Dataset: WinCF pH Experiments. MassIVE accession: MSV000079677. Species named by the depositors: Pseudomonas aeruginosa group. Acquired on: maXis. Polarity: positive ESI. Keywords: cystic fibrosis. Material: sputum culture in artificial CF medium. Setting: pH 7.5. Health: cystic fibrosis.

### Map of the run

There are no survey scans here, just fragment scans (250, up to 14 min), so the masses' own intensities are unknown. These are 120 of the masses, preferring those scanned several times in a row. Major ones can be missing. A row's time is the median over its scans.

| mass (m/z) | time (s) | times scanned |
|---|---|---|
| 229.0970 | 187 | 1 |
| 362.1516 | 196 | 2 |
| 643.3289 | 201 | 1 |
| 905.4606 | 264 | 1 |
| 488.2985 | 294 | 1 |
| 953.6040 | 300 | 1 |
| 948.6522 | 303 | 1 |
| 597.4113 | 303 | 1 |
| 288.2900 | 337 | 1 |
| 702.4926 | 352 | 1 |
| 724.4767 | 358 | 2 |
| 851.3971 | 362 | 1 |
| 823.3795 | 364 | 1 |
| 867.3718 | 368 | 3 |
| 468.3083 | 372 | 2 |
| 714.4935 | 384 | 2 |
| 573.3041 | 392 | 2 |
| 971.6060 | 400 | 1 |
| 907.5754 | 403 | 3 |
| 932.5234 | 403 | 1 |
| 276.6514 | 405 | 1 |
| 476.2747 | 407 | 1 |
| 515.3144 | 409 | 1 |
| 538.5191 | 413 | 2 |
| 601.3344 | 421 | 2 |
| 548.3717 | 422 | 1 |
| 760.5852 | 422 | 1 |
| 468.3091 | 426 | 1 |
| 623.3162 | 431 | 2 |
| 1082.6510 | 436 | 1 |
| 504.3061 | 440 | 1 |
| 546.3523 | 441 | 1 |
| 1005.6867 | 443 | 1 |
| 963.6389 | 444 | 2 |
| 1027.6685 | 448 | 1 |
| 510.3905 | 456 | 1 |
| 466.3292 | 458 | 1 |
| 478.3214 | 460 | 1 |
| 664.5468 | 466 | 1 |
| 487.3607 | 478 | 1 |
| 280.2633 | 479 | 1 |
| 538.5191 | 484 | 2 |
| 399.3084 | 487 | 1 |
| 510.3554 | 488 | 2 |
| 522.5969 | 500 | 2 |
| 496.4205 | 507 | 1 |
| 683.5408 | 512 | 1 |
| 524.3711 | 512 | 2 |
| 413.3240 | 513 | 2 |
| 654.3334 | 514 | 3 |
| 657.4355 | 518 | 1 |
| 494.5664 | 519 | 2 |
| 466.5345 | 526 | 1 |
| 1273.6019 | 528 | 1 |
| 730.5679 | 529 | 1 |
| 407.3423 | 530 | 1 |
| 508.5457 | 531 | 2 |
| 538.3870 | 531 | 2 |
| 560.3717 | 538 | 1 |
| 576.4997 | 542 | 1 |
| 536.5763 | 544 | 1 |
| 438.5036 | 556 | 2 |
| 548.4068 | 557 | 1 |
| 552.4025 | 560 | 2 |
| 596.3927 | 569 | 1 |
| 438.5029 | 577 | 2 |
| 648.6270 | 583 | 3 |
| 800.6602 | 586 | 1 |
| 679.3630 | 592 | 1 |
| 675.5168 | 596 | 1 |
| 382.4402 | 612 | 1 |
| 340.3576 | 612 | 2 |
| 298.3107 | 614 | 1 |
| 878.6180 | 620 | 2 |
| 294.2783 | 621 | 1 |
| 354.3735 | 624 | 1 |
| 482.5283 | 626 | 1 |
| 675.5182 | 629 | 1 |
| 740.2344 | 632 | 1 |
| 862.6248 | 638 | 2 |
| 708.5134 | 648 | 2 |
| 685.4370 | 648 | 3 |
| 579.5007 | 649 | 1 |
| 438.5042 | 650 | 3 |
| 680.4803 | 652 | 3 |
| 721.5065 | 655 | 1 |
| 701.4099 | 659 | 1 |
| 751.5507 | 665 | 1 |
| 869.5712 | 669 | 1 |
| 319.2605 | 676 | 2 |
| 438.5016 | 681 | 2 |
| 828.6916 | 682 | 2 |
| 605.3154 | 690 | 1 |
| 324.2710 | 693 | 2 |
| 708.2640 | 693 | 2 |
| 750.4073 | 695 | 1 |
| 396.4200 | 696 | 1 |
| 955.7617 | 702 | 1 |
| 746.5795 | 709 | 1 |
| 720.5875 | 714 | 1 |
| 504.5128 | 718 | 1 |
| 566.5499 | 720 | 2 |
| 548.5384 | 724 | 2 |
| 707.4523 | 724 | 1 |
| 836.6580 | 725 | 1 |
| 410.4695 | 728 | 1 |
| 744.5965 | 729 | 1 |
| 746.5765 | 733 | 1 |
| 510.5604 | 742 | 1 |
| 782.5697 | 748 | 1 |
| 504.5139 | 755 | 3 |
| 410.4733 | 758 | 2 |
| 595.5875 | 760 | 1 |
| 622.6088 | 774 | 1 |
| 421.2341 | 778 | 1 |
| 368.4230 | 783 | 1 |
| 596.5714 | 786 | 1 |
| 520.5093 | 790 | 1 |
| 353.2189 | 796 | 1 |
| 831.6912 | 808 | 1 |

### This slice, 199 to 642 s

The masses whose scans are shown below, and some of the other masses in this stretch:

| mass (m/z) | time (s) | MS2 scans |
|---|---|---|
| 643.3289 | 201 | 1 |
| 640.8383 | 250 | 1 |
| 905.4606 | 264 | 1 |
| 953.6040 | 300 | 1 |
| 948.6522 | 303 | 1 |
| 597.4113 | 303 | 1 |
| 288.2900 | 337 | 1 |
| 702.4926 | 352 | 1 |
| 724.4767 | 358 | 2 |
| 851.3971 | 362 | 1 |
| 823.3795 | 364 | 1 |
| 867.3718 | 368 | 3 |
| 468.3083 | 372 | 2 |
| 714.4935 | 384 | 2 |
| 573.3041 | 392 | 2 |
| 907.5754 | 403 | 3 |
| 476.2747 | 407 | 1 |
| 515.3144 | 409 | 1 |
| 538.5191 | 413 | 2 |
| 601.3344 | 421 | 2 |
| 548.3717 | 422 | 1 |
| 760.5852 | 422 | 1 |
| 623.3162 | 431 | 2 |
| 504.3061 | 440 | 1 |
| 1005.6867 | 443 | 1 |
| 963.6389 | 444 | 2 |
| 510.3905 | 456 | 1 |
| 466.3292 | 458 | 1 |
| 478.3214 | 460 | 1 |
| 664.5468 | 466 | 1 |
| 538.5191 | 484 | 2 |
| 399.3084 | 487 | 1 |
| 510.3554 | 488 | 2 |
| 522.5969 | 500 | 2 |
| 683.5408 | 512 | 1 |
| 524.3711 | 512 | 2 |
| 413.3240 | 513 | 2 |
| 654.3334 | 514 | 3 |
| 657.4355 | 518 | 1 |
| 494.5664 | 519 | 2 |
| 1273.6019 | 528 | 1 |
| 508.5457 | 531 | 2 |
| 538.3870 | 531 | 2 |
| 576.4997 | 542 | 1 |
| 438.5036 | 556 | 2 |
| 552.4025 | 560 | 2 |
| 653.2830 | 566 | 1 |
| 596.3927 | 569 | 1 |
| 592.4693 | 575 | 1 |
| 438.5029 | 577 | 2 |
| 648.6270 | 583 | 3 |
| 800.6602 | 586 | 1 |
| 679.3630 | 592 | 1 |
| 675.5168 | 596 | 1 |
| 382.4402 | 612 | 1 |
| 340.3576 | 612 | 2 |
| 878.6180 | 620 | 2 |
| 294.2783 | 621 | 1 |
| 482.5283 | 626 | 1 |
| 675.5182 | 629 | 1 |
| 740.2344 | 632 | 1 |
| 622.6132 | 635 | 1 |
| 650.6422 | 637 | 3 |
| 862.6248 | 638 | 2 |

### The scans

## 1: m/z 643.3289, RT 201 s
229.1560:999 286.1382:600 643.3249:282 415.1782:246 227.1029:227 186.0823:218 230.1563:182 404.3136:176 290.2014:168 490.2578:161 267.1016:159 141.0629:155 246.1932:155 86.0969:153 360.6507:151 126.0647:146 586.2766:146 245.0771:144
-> Low-mass fragments fit 86.0969 C5H12N+. Possible markers: 86.0969 (leucine or isoleucine immonium). No confident formula. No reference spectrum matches.

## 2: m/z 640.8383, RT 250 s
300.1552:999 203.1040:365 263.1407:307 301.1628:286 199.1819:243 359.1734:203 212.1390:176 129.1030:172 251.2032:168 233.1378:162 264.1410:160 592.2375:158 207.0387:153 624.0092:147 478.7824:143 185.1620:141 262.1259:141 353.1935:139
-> Neutral losses: C6H10O5 to 478.7824. Low-mass fragments fit 129.1030 C6H13N2O+. No confident formula. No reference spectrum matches.

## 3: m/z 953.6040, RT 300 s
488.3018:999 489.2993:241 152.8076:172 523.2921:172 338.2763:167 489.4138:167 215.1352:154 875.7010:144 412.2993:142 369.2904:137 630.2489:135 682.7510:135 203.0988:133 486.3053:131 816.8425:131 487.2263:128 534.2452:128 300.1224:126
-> Composition C52H86N2NaO12+; not identified further. This scan alone may not settle the call. Estimated probability 0.96.
Fragment ions:
- 203.0988 C6H16N2NaO4+
- 215.1352 C8H20N2NaO3+
- 300.1224 C17H18NO4+
- 369.2904 C24H37N2O+
- 488.3018 C28H42NO6+
- 489.4138 C28H57O6+
- 534.2452 C29H37NNaO7+
- 630.2489 C30H41NNaO12+
Possible structures for C26H43NO6 [2M+Na]+ (probability):
- glycocholic acid, CC(CCC(=O)NCC(=O)O)C1CCC2C3C(O)CC4CC(O)CCC4(C)C3CC(O)C12C: 16%
- glycohyocholic acid, CC(CCC(=O)NCC(=O)O)C1CCC2C3C(O)C(O)C4CC(O)CCC4(C)C3CCC12C: 10%
- other: 74%

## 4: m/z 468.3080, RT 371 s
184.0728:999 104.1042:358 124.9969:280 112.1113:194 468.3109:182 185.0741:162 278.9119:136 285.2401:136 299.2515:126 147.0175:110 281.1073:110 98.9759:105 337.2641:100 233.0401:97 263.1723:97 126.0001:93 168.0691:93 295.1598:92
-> Best ion formula, uncertain: C22H47NO7P+. This scan alone may not settle the call.

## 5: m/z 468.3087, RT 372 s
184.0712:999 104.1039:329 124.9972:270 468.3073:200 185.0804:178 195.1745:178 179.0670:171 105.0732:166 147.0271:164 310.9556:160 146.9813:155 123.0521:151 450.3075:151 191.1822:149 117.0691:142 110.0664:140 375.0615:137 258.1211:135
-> Best ion formula, uncertain: C22H47NO7P+. Some main peaks are unassigned, so the spectrum may be mixed.

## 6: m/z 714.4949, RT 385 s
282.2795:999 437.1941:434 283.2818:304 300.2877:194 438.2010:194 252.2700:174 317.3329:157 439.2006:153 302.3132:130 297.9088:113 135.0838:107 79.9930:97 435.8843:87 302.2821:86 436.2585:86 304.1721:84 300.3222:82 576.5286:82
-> Best ion formula, uncertain: C42H68NO8+. Some main peaks are unassigned, so the spectrum may be mixed.

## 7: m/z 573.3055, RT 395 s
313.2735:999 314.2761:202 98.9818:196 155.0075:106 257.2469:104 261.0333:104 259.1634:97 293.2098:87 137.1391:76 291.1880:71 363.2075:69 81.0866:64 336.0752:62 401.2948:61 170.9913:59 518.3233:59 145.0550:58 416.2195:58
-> A weak lead: LPI 16:0, C25H49O12P, [M+H]+. Estimated probability 0.59.
Fragment ions:
- 257.2469 C16H33O2+
- 293.2098 C18H29O3+
- 313.2735 C19H37O3+

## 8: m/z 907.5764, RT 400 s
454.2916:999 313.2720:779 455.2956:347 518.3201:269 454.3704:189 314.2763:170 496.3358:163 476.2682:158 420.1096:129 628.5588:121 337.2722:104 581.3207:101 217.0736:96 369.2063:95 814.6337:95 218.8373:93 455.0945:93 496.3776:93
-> Best ion formula, uncertain: C42H89N2O14P2+. This scan alone may not settle the call. Estimated probability 0.81.
Fragment ions:
- 313.2720 C19H37O3+
- 337.2722 C21H37O3+
- 454.2916 C21H45NO7P+
- 581.3207 C24H55O11P2+

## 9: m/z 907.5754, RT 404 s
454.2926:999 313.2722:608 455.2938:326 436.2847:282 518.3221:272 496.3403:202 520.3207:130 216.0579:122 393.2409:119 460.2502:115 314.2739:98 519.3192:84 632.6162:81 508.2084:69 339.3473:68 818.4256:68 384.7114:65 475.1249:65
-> Best ion formula, uncertain: C42H89N2O14P2+. Estimated probability 0.60.
Fragment ions:
- 313.2722 C19H37O3+
- 436.2847 C28H38NO3+
- 508.2084 C18H40NO11P2+
- 520.3207 C22H51NO10P+

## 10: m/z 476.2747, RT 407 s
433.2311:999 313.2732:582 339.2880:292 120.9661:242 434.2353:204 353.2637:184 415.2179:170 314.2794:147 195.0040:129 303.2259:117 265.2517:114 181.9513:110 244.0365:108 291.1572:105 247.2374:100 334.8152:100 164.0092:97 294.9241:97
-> Probably LPE 16:0, C21H44NO7P, as [M+Na]+. Estimated probability 0.82.
Fragment ions:
- 164.0092 C2H8NNaO4P+
- 265.2517 C18H33O+
- 313.2732 C19H37O3+
- 339.2880 C19H40NaO3+
- 353.2637 C19H38NaO4+
- 433.2311 C19H39NaO7P+ loss of C2H5N

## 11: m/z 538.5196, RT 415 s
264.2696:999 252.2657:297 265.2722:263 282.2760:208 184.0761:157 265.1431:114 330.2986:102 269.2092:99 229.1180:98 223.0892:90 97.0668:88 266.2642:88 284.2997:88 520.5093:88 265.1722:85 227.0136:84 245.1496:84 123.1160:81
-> Probably Cer 34:1;O2, C34H67NO3, as [M+H]+. Estimated probability 0.90.
Fragment ions:
- 123.1160 C9H15+
- 264.2696 C18H34N+
- 269.2092 C16H29O3+
- 330.2986 C19H40NO3+
- 520.5093 C34H66NO2+ loss of H2O

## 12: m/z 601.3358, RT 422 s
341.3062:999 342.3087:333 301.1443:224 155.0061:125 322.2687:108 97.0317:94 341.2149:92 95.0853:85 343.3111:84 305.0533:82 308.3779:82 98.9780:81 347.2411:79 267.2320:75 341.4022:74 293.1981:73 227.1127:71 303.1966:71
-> A weak lead: LPI 18:0, C27H53O12P, [M+H]+. Estimated probability 0.65.
Fragment ions:
- 95.0853 C7H11+
- 227.1127 C8H19O7+
- 267.2320 C17H31O2+
- 301.1443 C18H21O4+
- 303.1966 C19H27O3+
- 341.2149 C15H33O8+
- 341.3062 C21H41O3+
- 347.2411 C18H35O6+

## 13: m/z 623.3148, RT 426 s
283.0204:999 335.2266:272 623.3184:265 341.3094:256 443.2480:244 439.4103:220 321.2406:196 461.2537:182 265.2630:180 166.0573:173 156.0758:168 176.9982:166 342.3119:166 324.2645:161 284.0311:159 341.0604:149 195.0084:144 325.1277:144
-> Best ion formula, uncertain: C27H53NaO12P+. This scan alone may not settle the call. Estimated probability 0.74.
Fragment ions:
- 325.1277 C16H21O7+
- 461.2537 C26H37O7+
- 623.3184 C27H53NaO12P+ (precursor)

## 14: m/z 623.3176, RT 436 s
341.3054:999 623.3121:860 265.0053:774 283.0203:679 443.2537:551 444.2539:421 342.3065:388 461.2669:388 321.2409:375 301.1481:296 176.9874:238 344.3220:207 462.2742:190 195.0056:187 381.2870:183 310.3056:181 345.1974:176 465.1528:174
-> Best ion formula, uncertain: C27H53NaO12P+. Estimated probability 0.58.
Fragment ions:
- 301.1481 C11H25O9+
- 341.3054 C21H41O3+
- 443.2537 C21H41NaO6P+
- 461.2669 C23H42O7P+
- 623.3121 C27H53NaO12P+ (precursor)

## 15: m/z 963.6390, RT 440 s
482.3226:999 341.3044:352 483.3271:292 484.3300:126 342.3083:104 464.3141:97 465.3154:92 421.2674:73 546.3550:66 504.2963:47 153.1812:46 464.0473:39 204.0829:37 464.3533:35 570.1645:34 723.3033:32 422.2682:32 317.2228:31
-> Composition C46H97N2O14P2+; not identified further. This scan alone may not settle the call. Estimated probability 0.92.
Fragment ions:
- 341.3044 C21H41O3+
- 482.3226 C23H49NO7P+

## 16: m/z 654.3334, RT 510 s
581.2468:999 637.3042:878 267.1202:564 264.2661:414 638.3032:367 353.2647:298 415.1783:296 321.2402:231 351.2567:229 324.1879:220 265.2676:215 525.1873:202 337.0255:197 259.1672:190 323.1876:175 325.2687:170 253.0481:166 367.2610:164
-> Neutral losses: NH3 to 637.3042. No confident formula. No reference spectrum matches.

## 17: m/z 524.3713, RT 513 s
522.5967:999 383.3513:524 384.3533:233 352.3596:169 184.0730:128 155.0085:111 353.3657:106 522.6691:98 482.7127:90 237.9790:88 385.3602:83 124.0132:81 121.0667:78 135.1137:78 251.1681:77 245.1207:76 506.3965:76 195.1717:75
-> Composition C26H55NO7P+; not identified further.

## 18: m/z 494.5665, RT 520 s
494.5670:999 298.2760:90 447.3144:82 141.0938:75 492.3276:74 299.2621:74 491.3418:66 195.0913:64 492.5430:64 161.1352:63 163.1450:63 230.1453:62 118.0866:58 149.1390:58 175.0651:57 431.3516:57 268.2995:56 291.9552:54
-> Best ion formula, uncertain: C34H72N+. This scan alone may not settle the call.

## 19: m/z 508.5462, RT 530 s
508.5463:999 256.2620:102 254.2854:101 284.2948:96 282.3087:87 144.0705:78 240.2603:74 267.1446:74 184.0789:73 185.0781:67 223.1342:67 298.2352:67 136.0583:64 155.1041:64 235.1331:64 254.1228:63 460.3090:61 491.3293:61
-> Best ion formula, uncertain: C34H70NO+. This scan alone may not settle the call.

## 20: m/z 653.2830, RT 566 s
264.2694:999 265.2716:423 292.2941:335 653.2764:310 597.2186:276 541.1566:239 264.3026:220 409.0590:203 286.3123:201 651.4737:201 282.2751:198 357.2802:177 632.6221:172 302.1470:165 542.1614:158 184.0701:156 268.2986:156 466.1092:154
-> Neutral losses: C4H8 to 597.2186. No confident formula. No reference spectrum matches.

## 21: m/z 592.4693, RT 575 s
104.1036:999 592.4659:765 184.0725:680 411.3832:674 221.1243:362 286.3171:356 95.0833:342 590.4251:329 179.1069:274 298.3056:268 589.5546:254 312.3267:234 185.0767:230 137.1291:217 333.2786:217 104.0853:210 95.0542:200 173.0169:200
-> Best ion formula, uncertain: C32H67NO6P+. Some main peaks are unassigned, so the spectrum may be mixed.

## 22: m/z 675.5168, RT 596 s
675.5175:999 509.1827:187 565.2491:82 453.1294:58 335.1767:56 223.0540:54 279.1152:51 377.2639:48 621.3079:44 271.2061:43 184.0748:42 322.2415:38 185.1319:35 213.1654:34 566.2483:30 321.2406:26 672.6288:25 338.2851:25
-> Best ion formula, uncertain: C39H72NaO7+. This ion alone may not settle the call.

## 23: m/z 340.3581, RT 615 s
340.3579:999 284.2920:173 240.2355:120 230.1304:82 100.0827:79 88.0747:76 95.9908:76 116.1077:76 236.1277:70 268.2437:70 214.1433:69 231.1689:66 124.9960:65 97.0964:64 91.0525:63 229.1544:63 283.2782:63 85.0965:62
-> Best ion formula, uncertain: C22H46NO+. This scan alone may not settle the call.

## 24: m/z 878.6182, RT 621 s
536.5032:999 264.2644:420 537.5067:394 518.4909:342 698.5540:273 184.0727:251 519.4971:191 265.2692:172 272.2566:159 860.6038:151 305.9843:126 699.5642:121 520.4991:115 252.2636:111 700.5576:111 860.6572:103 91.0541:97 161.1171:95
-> Neutral losses: H2O to 860.6038, C6H12O6 to 698.5540. Low-mass fragments fit 91.0541 C7H7+. No confident formula. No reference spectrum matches.

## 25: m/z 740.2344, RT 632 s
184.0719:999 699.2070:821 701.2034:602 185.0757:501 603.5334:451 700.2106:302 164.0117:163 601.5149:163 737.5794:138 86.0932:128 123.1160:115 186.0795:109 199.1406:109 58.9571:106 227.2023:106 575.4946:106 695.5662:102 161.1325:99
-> Low-mass fragments fit 161.1325 C12H17+, 123.1160 C9H15+. No confident formula. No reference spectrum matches.

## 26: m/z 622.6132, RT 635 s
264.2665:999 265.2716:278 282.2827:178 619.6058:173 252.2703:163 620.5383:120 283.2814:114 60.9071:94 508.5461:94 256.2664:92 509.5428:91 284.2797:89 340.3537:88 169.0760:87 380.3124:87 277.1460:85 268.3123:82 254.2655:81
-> C40H80NO3+; most likely C40H79NO3 as [M+H]+. No structure assigned.

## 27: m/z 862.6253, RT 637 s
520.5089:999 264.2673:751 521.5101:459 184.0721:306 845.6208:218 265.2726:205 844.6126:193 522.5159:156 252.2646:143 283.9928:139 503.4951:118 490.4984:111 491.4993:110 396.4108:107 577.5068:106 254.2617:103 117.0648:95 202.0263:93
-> Neutral losses: H2O to 844.6126. Low-mass fragments fit 117.0648 C4H9N2O2+. No confident formula. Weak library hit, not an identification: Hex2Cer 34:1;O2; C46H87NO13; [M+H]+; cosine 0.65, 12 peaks.

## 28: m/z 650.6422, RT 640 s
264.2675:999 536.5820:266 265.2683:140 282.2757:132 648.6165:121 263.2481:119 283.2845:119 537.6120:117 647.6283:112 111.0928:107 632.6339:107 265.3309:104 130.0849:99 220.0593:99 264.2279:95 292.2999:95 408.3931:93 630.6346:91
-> Probably Cer 42:1;O2, C42H83NO3, as [M+H]+.

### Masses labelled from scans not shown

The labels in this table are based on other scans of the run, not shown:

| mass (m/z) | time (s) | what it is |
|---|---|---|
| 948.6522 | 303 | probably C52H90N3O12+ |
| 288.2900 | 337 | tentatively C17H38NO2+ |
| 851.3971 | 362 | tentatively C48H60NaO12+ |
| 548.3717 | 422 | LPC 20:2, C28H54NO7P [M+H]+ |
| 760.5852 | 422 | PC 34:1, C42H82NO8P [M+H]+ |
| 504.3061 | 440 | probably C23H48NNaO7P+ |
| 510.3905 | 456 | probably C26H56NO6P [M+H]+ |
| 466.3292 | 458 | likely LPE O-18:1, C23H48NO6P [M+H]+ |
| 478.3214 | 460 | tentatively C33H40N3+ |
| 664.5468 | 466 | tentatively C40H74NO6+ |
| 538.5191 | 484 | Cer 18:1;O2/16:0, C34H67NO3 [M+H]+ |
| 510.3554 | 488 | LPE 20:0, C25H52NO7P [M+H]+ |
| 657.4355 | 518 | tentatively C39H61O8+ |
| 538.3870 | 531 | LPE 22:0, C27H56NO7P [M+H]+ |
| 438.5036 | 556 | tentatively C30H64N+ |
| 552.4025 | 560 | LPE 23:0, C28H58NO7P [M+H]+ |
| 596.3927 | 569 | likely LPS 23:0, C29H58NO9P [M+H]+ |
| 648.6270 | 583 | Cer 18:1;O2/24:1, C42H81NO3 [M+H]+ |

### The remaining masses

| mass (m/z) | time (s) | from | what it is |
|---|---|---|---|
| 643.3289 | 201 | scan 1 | not assigned |
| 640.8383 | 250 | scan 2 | not assigned |
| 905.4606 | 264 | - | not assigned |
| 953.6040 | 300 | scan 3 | probably C52H86N2NaO12+ |
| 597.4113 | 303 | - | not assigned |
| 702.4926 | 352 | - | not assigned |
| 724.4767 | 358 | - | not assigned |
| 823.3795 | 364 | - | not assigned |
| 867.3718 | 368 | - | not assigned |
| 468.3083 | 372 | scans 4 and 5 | tentatively C22H47NO7P+ |
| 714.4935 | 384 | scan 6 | tentatively C42H68NO8+ (the spectrum may be mixed) |
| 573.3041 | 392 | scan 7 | tentatively LPI 16:0, C25H49O12P [M+H]+ |
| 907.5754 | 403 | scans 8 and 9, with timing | probably [2M+H]+ of the molecule that gives 476.2747 (likely LPE 16:0) |
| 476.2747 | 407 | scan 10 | likely LPE 16:0, C21H44NO7P [M+Na]+ |
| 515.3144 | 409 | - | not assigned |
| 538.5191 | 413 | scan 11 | likely Cer 34:1;O2, C34H67NO3 [M+H]+ |
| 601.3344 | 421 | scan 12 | tentatively LPI 18:0, C27H53O12P [M+H]+ |
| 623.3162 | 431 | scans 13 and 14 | tentatively C27H53NaO12P+ |
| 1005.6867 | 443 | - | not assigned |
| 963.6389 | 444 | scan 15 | probably C46H97N2O14P2+ |
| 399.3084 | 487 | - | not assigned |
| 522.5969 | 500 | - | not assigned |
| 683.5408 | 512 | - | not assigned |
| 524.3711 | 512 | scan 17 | probably C26H55NO7P+ |
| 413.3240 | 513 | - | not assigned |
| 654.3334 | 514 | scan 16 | not assigned |
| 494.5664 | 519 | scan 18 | tentatively C34H72N+ |
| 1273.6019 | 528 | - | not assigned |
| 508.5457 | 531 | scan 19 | tentatively C34H70NO+ |
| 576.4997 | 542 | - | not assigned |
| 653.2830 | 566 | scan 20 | not assigned |
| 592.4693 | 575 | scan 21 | tentatively C32H67NO6P+ (the spectrum may be mixed) |
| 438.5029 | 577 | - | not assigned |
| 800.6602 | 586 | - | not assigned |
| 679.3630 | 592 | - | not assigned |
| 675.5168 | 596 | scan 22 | tentatively C39H72NaO7+ |
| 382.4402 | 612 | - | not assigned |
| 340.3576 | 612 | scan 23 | tentatively C22H46NO+ |
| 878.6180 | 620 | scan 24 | not assigned |
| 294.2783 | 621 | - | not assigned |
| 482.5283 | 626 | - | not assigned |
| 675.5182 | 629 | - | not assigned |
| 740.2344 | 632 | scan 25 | not assigned |
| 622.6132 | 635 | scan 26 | probably C40H79NO3 [M+H]+ |
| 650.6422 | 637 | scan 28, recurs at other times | likely Cer 42:1;O2, C42H83NO3 [M+H]+ (perhaps background, or a peak's tail) |
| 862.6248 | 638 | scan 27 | not assigned |

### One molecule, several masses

- At 407 s, 2 masses probably come from one molecule, likely LPE 16:0 (C21H44NO7P): 476.2747 [M+Na]+ and 907.5754 [2M+H]+.